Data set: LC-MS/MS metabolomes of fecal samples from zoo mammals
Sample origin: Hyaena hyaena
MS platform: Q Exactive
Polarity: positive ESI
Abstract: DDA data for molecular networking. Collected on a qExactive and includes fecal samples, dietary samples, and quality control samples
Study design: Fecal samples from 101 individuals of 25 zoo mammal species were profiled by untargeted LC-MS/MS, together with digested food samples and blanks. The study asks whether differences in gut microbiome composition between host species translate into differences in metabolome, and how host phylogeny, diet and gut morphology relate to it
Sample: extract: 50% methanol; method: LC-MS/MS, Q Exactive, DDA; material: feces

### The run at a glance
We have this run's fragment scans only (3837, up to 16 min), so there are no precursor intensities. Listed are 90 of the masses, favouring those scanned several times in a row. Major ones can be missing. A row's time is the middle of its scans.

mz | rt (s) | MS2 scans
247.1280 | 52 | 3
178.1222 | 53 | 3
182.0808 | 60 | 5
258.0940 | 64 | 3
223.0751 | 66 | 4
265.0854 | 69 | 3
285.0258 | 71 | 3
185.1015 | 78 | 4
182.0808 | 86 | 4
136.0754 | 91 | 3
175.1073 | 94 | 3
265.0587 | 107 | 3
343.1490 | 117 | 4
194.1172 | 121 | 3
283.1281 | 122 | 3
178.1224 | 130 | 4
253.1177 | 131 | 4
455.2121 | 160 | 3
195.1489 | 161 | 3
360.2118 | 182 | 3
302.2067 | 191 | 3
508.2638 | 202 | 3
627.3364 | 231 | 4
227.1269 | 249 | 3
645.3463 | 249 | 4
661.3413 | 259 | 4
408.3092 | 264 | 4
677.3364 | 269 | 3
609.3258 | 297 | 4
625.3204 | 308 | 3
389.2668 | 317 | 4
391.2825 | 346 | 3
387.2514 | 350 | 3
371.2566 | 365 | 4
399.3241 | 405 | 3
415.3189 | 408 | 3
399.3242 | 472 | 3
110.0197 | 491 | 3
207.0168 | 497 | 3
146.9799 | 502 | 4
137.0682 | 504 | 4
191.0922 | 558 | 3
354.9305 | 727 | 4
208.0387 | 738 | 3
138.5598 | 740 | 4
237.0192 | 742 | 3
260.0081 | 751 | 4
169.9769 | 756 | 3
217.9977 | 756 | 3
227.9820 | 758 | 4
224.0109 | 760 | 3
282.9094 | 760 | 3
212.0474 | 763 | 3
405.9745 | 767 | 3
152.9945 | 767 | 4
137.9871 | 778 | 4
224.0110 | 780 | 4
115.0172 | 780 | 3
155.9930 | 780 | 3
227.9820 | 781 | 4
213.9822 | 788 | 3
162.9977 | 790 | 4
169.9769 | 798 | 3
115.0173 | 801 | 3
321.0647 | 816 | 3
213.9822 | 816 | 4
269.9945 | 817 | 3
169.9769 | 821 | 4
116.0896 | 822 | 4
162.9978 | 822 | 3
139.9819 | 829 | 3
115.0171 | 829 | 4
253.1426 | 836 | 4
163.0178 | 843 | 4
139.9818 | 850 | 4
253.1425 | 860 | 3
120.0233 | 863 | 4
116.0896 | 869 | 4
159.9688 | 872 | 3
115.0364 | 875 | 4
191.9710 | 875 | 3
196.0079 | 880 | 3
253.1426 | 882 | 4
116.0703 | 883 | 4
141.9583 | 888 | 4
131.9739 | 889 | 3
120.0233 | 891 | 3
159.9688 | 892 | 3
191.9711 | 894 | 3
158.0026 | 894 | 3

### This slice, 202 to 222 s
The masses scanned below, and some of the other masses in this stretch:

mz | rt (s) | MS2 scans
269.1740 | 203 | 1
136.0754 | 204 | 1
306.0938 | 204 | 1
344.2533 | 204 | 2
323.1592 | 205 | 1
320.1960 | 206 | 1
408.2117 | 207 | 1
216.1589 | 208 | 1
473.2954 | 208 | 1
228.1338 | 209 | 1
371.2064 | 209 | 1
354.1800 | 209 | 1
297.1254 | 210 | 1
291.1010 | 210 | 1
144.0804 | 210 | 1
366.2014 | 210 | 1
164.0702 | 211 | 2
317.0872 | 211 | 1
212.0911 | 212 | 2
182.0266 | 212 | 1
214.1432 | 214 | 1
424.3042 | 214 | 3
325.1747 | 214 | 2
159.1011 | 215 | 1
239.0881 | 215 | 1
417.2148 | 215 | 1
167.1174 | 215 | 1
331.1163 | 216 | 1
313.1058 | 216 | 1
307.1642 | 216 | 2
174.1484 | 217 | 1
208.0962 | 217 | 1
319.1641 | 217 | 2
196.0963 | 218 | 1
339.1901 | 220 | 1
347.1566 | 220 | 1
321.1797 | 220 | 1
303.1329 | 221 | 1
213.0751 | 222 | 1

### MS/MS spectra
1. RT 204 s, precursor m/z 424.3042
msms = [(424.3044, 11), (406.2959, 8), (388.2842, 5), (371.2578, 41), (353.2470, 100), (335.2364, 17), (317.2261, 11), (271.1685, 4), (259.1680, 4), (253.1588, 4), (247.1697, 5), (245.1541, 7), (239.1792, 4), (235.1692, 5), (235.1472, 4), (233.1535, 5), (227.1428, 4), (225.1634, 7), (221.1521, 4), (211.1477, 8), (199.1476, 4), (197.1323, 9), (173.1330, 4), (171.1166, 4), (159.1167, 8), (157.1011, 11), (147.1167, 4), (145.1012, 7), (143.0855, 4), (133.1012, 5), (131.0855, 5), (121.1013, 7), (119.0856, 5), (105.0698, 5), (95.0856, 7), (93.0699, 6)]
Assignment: The ion is C24H42NO5+. (p = 0.99). Likely class: Steroids and steroid derivatives.
Peak formulas, by exact mass: 93.0699: C7H9+ | 95.0856: C7H11+ | 105.0698: C8H9+ | 119.0856: C9H11+ | 121.1013: C9H13+ | 131.0855: C10H11+ | 133.1012: C10H13+ | 143.0855: C11H11+ | 145.1012: C11H13+ | 147.1167: C11H15+ | 157.1011: C12H13+ | 159.1167: C12H15+ | 171.1166: C13H15+ | 197.1323: C15H17+ | 211.1477: C16H19+ | 225.1634: C17H21+ | 233.1535: C15H21O2+ | 235.1692: C15H23O2+ | 247.1697: C16H23O2+ | 335.2364: C24H31O+ | 353.2470: C24H33O2+ | 371.2578: C24H35O3+ (loss of 2 H2O + NH3) | 388.2842: C24H38NO3+ (loss of 2 H2O) | 406.2959: C24H40NO4+ (loss of H2O) | 424.3044: C24H42NO5+ precursor

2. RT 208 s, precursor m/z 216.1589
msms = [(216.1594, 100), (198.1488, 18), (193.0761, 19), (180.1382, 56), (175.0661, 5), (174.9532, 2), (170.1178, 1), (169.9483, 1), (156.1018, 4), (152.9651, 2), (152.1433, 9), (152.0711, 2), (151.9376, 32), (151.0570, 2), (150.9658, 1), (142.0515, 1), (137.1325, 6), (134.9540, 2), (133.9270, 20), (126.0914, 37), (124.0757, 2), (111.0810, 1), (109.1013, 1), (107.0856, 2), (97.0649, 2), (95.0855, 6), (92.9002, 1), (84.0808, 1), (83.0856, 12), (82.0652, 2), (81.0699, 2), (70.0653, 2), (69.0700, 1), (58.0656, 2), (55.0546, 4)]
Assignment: The ion is C11H22NO3+. (p = 1.00).
Peak formulas, by exact mass: 55.0546: C4H7+ | 83.0856: C6H11+ | 95.0855: C7H11+ | 126.0914: C7H12NO+ (loss of C4H10O2) | 137.1325: C10H17+ (loss of CH5NO3) | 152.1433: C10H18N+ (loss of CH2O2 + H2O) | 156.1018: C8H14NO2+ (loss of C3H8O) | 180.1382: C11H18NO+ (loss of 2 H2O) | 198.1488: C11H20NO2+ (loss of H2O) | 216.1594: C11H22NO3+ precursor

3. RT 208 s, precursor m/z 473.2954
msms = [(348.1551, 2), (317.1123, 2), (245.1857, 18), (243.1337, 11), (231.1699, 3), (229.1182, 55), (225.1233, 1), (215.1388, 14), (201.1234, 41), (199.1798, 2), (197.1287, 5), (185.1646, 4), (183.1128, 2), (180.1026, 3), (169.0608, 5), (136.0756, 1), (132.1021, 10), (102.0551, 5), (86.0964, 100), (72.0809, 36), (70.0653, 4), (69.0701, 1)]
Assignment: The ion is C22H41N4O7+. (p = 0.99).
Peak formulas, by exact mass: 72.0809: C4H10N+ | 86.0964: C5H12N+ | 102.0551: C4H8NO2+ | 132.1021: C6H14NO2+ | 169.0608: C7H9N2O3+ | 197.1287: C10H17N2O2+ | 201.1234: C9H17N2O3+ | 215.1388: C10H19N2O3+ | 229.1182: C10H17N2O4+ | 243.1337: C11H19N2O4+ | 245.1857: C12H25N2O3+

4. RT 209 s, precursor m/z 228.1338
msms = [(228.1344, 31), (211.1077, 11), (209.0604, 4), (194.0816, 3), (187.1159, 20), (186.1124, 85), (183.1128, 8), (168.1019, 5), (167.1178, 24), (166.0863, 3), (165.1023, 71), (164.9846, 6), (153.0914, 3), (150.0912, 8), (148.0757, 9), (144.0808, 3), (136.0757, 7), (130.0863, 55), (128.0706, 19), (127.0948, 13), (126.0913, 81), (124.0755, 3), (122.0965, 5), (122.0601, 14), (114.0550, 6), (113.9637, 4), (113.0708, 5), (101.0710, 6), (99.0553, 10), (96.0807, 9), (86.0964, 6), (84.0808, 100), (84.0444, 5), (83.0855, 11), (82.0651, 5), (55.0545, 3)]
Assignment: Likely formula C10H17N3O3 ([M+H]+, ion C10H18N3O3+). (p = 0.80). Likely class: Carboxylic acids and derivatives.
Peak formulas, by exact mass: 82.0651: C5H8N+ | 83.0855: C6H11+ | 84.0444: C4H6NO+ | 84.0808: C5H10N+ | 86.0964: C5H12N+ | 96.0807: C6H10N+ | 99.0553: C4H7N2O+ | 101.0710: C4H9N2O+ | 113.0708: C5H9N2O+ | 114.0550: C5H8NO2+ | 122.0601: C7H8NO+ | 122.0965: C8H12N+ | 126.0913: C7H12NO+ | 128.0706: C6H10NO2+ | 130.0863: C6H12NO2+ (loss of C4H6N2O) | 136.0757: C8H10NO+ (loss of C2H8N2O2) | 148.0757: C9H10NO+ | 150.0912: C9H12NO+ (loss of CH6N2O2) | 165.1023: C9H13N2O+ (loss of CH5NO2) | 167.1178: C9H15N2O+ (loss of CH3NO2) | 168.1019: C9H14NO2+ (loss of CH4N2O) | 183.1128: C9H15N2O2+ (loss of CH3NO) | 186.1124: C9H16NO3+ (loss of CH2N2) | 211.1077: C10H15N2O3+ (loss of NH3) | 228.1344: C10H18N3O3+ precursor
Ranked candidates for C10H17N3O3 [M+H]+: 2-amino-6-(2-aminobut-3-ynoylamino)hexanoic acid, C#CC(N)C(=O)NCCCCC(N)C(=O)O: 0.18 | not listed: 0.82

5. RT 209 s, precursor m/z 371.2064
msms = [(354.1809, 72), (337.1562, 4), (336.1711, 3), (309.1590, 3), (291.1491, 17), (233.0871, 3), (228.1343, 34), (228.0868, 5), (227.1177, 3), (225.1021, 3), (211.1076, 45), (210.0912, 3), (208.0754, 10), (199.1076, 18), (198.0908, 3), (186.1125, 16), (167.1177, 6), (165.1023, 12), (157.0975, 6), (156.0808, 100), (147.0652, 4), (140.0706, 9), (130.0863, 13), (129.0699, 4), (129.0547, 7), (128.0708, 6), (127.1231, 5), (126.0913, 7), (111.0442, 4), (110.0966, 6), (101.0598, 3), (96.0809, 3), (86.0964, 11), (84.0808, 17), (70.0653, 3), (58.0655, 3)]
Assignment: Likely formula C20H26N4O3 ([M+H]+, ion C20H27N4O3+). (p = 0.96). Likely class: Carboxylic acids and derivatives.
Peak formulas, by exact mass: 84.0808: C5H10N+ | 86.0964: C5H12N+ | 110.0966: C7H12N+ | 126.0913: C7H12NO+ | 127.1231: C7H15N2+ | 128.0708: C6H10NO2+ | 129.0547: C6H9O3+ | 130.0863: C6H12NO2+ | 140.0706: C7H10NO2+ | 156.0808: C11H10N+ | 157.0975: C7H13N2O2+ | 165.1023: C9H13N2O+ | 167.1177: C9H15N2O+ | 186.1125: C9H16NO3+ | 199.1076: C9H15N2O3+ | 208.0754: C14H10NO+ | 211.1076: C10H15N2O3+ | 228.1343: C10H18N3O3+ | 291.1491: C19H19N2O+ | 354.1809: C20H24N3O3+ (loss of NH3)

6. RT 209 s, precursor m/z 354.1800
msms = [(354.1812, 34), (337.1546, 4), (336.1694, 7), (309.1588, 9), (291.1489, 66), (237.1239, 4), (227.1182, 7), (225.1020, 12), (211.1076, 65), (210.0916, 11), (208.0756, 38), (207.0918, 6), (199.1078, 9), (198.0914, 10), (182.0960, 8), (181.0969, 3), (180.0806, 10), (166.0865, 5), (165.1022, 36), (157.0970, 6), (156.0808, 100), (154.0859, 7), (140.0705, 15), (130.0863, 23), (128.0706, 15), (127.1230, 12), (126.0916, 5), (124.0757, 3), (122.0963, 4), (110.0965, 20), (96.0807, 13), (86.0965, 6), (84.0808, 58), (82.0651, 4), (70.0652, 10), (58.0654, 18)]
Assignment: Appears at about the same time as scan 5, and the two masses fit one molecule, C20H26N4O3, as [M+H]+ there and [M+H-NH3]+ here. That would make the ion C20H24N3O3+.
Peak formulas, by exact mass: 58.0654: C3H8N+ | 70.0652: C4H8N+ | 82.0651: C5H8N+ | 84.0808: C5H10N+ | 86.0965: C5H12N+ | 96.0807: C6H10N+ | 110.0965: C7H12N+ | 122.0963: C8H12N+ | 126.0916: C7H12NO+ | 127.1230: C7H15N2+ | 128.0706: C6H10NO2+ | 130.0863: C6H12NO2+ | 140.0705: C7H10NO2+ | 154.0859: C8H12NO2+ | 156.0808: C11H10N+ | 157.0970: C7H13N2O2+ | 165.1022: C9H13N2O+ | 166.0865: C9H12NO2+ | 180.0806: C13H10N+ | 182.0960: C13H12N+ | 198.0914: C13H12NO+ | 199.1078: C9H15N2O3+ | 207.0918: C14H11N2+ | 208.0756: C14H10NO+ | 210.0916: C14H12NO+ | 211.1076: C10H15N2O3+ | 225.1020: C14H13N2O+ | 227.1182: C14H15N2O+ | 237.1239: C12H17N2O3+ | 291.1489: C19H19N2O+ (loss of CH5NO2) | 309.1588: C19H21N2O2+ (loss of CH3NO) | 336.1694: C20H22N3O2+ (loss of H2O) | 354.1812: C20H24N3O3+ precursor

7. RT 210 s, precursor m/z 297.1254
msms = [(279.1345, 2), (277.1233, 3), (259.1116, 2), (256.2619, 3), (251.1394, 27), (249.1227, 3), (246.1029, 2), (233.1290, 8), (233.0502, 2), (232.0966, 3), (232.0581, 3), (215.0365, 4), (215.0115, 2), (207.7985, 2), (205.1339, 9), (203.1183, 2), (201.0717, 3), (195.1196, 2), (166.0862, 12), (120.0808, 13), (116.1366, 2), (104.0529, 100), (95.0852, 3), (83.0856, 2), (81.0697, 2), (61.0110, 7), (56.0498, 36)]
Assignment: [M+H]+ of C14H20N2O3S. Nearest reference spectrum H-Met-Phe-OH, CSCCC(N)C(=O)NC(Cc1ccccc1)C(=O)O; the fit is partial, so an isomer is as likely. (Carboxylic acids and derivatives).
Peak formulas, by exact mass: 56.0498: C3H6N+ | 61.0110: C2H5S+ | 95.0852: C7H11+ | 104.0529: C4H10NS+ | 120.0808: C8H10N+ | 166.0862: C9H12NO2+ | 203.1183: C12H15N2O+ (loss of C2H6O2S) | 232.0966: C13H14NO3+ | 249.1227: C13H17N2O3+ (loss of CH4S)

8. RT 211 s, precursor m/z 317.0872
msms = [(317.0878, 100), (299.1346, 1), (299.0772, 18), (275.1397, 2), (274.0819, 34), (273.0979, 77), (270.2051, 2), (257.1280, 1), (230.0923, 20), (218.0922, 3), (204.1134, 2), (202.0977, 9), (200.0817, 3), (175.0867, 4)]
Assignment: Likely formula C14H12N4O5 ([M+H]+, ion C14H13N4O5+). (p = 0.87).
Peak formulas, by exact mass: 175.0867: C10H11N2O+ | 200.0817: C11H10N3O+ | 202.0977: C11H12N3O+ | 230.0923: C12H12N3O2+ (loss of C2HNO3) | 273.0979: C13H13N4O3+ (loss of CO2) | 274.0819: C13H12N3O4+ (loss of HNCO) | 299.0772: C14H11N4O4+ (loss of H2O) | 317.0878: C14H13N4O5+ precursor
Ranked candidates for C14H12N4O5 [M+H]+: Cn1c(=O)n(C)c2cc(-n3cc(C(=O)O)c(=O)[nH]c3=O)ccc21: 0.10 | not listed: 0.90

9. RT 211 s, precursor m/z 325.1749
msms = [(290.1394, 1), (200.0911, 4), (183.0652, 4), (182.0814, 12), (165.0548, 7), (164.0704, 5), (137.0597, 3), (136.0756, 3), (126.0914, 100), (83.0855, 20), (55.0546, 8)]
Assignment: Ion formula probably C16H25N2O5+. (p = 0.58).
Peak formulas, by exact mass: 55.0546: C4H7+ | 83.0855: C6H11+ | 126.0914: C7H12NO+ | 164.0704: C9H10NO2+ | 165.0548: C9H9O3+ | 182.0814: C9H12NO3+ | 183.0652: C9H11O4+ | 200.0911: C9H14NO4+

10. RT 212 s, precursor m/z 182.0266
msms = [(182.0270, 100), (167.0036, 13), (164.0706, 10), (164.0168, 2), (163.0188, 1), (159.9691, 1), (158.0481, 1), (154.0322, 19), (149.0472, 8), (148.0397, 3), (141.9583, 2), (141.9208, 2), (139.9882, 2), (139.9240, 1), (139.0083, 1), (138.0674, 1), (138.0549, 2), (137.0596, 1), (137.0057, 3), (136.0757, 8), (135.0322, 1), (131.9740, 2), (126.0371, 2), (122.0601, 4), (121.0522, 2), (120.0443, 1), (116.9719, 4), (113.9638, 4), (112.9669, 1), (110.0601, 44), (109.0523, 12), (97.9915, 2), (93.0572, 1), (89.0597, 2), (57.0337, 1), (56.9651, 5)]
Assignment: Ion formula probably C8H8NO2S+. (p = 0.54).
Peak formulas, by exact mass: 109.0523: C6H7NO+• | 110.0601: C6H8NO+ (loss of C2OS) | 113.9638: C3NO2S+ (loss of C5H8) | 122.0601: C7H8NO+ (loss of COS) | 126.0371: C6H8NS+ (loss of C2O2) | 137.0057: C7H5OS+ (loss of CH3NO) | 148.0397: C8H6NO2+ (loss of H2S) | 149.0472: C8H7NO2+• | 154.0322: C7H8NOS+ (loss of CO) | 167.0036: C7H5NO2S+• | 182.0270: C8H8NO2S+ precursor
Ranked candidates for C8H7NO2S [M+H]+: 2(3H)-Benzothiazolone, 6-hydroxy-3-methyl-, Cn1c(=O)sc2cc(O)ccc21: 0.07 | 6-Methoxy-2(3H)-benzothiazolone, COc1ccc2[nH]c(=O)sc2c1: 0.04 | not listed: 0.89

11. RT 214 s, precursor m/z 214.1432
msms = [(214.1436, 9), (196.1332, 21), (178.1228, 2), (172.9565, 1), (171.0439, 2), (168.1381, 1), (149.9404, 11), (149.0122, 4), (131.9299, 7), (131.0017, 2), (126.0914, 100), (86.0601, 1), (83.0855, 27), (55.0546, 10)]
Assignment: The ion is C11H20NO3+. (p = 1.00).
Peak formulas, by exact mass: 55.0546: C4H7+ | 83.0855: C6H11+ | 126.0914: C7H12NO+ (loss of C4H8O2) | 196.1332: C11H18NO2+ (loss of H2O) | 214.1436: C11H20NO3+ precursor

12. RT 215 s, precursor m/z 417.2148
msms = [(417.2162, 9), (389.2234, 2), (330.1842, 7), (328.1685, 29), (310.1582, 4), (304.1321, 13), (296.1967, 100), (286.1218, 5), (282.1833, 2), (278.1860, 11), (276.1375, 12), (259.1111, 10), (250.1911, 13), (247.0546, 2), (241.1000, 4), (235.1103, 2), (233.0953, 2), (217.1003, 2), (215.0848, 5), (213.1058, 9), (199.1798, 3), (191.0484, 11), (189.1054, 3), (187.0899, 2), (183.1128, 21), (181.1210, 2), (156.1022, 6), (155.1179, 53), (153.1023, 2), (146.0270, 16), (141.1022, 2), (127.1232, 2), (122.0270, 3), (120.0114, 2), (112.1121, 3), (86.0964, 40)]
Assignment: The ion is C18H33N4O5S+. (p = 0.99).
Peak formulas, by exact mass: 86.0964: C5H12N+ | 146.0270: C5H8NO2S+ | 155.1179: C8H15N2O+ | 156.1022: C8H14NO2+ | 183.1128: C9H15N2O2+ | 213.1058: C10H17N2OS+ | 241.1000: C11H17N2O2S+ | 250.1911: C14H24N3O+ | 259.1111: C11H19N2O3S+ | 276.1375: C11H22N3O3S+ | 278.1860: C15H24N3O2+ | 286.1218: C12H20N3O3S+ | 296.1967: C15H26N3O3+ | 304.1321: C12H22N3O4S+ | 310.1582: C15H24N3O2S+ | 328.1685: C15H26N3O3S+ (loss of C3H7NO2) | 330.1842: C15H28N3O3S+ (loss of C3H5NO2) | 417.2162: C18H33N4O5S+ precursor

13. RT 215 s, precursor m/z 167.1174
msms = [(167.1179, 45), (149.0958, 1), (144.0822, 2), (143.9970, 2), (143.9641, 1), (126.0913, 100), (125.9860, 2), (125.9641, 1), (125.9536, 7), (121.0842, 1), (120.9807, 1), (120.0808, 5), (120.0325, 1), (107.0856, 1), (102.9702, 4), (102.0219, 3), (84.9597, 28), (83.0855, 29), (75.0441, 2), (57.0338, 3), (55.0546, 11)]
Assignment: The ion is C9H15N2O+. (p = 1.00).
Peak formulas, by exact mass: 55.0546: C4H7+ | 83.0855: C6H11+ (loss of C3H4N2O) | 120.0808: C8H10N+ (loss of CH5NO) | 126.0913: C7H12NO+ (loss of C2H3N) | 167.1179: C9H15N2O+ precursor

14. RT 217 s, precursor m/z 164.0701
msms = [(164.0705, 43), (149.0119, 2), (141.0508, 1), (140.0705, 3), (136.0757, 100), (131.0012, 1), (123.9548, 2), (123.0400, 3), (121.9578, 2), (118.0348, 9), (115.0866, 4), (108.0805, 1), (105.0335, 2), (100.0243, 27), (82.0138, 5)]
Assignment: The ion is C9H10NO2+. This ion alone may not settle the call. (p = 0.98).
Peak formulas, by exact mass: 136.0757: C8H10NO+ (loss of CO) | 164.0705: C9H10NO2+ precursor

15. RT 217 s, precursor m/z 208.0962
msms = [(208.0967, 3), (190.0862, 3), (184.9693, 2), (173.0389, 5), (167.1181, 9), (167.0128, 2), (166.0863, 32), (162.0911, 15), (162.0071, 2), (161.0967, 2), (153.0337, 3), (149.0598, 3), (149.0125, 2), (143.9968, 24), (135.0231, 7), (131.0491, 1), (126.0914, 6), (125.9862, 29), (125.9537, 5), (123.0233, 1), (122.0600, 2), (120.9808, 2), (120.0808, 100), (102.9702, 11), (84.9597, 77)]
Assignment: [M+H]+ of C11H13NO3: N-acetylphenylalanine, CC(=O)NC(Cc1ccccc1)C(=O)O. (p = 0.92). Likely class: Carboxylic acids and derivatives.
Peak formulas, by exact mass: 120.0808: C8H10N+ phenylalanine immonium | 126.0914: C7H12NO+ (loss of C4H2O2) | 162.0911: C10H12NO+ (loss of CH2O2) | 166.0863: C9H12NO2+ (loss of C2H2O) | 208.0967: C11H14NO3+ precursor
Ranked candidates for C11H13NO3 [M+H]+: N-acetylphenylalanine, CC(=O)NC(Cc1ccccc1)C(=O)O: 0.92 | not listed: 0.08

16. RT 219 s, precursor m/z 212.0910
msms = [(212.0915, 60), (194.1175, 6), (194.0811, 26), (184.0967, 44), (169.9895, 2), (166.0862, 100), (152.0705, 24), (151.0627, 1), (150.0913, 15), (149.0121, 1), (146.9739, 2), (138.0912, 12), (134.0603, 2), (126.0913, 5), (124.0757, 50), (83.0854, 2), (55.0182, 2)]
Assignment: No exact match. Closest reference: N-Benzyloxycarbonylglycine, O=C(O)CNC(=O)OCc1ccccc1 ([M+H]+ 210.0761), shifted by +2.0157 (+H2). (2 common, 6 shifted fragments) Likely C10H13NO4, observed as [M+H]+. The link is tentative.
Peak formulas, by exact mass: 124.0757: C7H10NO+ (loss of C3H4O3) | 134.0603: C8H8NO+ (loss of C2H6O3) | 138.0912: C8H12NO+ (loss of C2H2O3) | 150.0913: C9H12NO+ (loss of CH2O3) | 152.0705: C8H10NO2+ (loss of C2H4O2) | 166.0862: C9H12NO2+ (loss of CH2O2) | 184.0967: C9H14NO3+ (loss of CO) | 194.0811: C10H12NO3+ (loss of H2O) | 212.0915: C10H14NO4+ precursor

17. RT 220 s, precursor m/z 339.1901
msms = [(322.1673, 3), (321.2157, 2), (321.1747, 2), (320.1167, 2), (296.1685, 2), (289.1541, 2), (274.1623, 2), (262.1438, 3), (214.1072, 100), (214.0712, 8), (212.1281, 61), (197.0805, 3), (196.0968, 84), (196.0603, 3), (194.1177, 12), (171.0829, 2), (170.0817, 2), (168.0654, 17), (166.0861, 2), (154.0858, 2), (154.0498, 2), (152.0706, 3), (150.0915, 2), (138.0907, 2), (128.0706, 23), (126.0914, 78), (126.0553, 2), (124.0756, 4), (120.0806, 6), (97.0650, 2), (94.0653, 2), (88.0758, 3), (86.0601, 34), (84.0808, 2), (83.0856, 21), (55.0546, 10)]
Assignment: Ion formula probably C17H27N2O5+. This ion alone may not settle the call. (p = 0.78).
Peak formulas, by exact mass: 55.0546: C4H7+ | 83.0856: C6H11+ | 86.0601: C4H8NO+ | 120.0806: C8H10N+ | 126.0914: C7H12NO+ | 128.0706: C6H10NO2+ | 168.0654: C8H10NO3+ | 194.1177: C11H16NO2+ | 196.0968: C10H14NO3+ | 212.1281: C11H18NO3+ | 214.0712: C9H12NO5+ | 214.1072: C10H16NO4+

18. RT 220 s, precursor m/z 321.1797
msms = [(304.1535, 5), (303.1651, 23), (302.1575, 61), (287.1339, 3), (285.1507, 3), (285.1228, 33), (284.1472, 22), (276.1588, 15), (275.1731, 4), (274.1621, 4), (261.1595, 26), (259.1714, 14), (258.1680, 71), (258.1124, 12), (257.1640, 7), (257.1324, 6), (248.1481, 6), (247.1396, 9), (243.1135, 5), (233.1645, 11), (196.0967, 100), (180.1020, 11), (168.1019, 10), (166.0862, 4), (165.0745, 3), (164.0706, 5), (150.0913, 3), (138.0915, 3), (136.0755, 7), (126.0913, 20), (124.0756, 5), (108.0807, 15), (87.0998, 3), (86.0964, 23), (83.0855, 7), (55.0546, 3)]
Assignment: Likely formula C17H24N2O4 ([M+H]+, ion C17H25N2O4+). (p = 0.80).
Peak formulas, by exact mass: 83.0855: C6H11+ | 86.0964: C5H12N+ | 108.0807: C7H10N+ | 124.0756: C7H10NO+ | 126.0913: C7H12NO+ | 136.0755: C8H10NO+ | 164.0706: C9H10NO2+ | 168.1019: C9H14NO2+ | 180.1020: C10H14NO2+ | 196.0967: C10H14NO3+ | 233.1645: C14H21N2O+ (loss of C3H4O3) | 243.1135: C14H15N2O2+ | 257.1640: C16H21N2O+ (loss of CH2O2 + H2O) | 258.1124: C15H16NO3+ | 261.1595: C15H21N2O2+ (loss of C2H4O2) | 276.1588: C16H22NO3+ (loss of CH3NO) | 304.1535: C17H22NO4+ (loss of NH3)

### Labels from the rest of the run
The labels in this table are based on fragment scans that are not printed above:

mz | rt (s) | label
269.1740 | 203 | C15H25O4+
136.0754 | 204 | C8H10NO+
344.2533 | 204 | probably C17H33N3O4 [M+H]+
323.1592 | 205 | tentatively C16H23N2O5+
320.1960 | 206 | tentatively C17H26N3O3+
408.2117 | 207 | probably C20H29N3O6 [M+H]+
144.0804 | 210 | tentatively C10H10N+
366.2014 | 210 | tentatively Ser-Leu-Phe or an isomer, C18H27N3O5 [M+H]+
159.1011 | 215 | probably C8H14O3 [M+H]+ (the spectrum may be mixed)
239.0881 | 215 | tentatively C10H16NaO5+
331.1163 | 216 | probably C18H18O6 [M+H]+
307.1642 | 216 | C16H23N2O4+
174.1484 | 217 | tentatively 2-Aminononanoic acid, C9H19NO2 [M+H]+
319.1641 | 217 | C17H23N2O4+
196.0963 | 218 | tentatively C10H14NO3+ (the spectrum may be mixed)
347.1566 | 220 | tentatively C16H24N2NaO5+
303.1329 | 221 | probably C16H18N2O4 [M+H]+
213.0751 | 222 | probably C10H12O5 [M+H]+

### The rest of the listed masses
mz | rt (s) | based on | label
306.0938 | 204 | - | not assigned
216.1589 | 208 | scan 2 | C11H22NO3+
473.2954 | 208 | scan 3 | C22H41N4O7+
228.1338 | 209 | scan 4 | probably C10H17N3O3 [M+H]+
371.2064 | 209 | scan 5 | probably C20H26N4O3 [M+H]+
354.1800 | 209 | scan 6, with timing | probably [M+H-NH3]+ of the molecule that gives 371.2064 (C20H26N4O3)
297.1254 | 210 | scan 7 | tentatively H-Met-Phe-OH or an isomer, C14H20N2O3S [M+H]+
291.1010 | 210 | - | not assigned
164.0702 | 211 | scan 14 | probably C9H10NO2+
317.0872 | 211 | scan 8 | probably C14H12N4O5 [M+H]+
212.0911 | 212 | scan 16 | probably C10H13NO4 [M+H]+
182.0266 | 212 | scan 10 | tentatively C8H8NO2S+
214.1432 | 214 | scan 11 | C11H20NO3+
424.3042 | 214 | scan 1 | C24H42NO5+
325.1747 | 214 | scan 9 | tentatively C16H25N2O5+
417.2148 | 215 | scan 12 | C18H33N4O5S+
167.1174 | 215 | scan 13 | C9H15N2O+
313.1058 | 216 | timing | probably [M+H-H2O]+ of the molecule that gives 331.1163 (C18H18O6)
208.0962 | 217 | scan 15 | N-acetylphenylalanine, C11H13NO3 [M+H]+
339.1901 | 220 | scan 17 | tentatively C17H27N2O5+
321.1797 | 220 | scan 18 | probably C17H24N2O4 [M+H]+

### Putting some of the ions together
- At 209 s, 2 masses probably come from one molecule, C20H26N4O3: 371.2064 [M+H]+ and 354.1800 [M+H-NH3]+.
- At 216 s, 2 masses probably come from one molecule, C18H18O6: 331.1163 [M+H]+ and 313.1058 [M+H-H2O]+.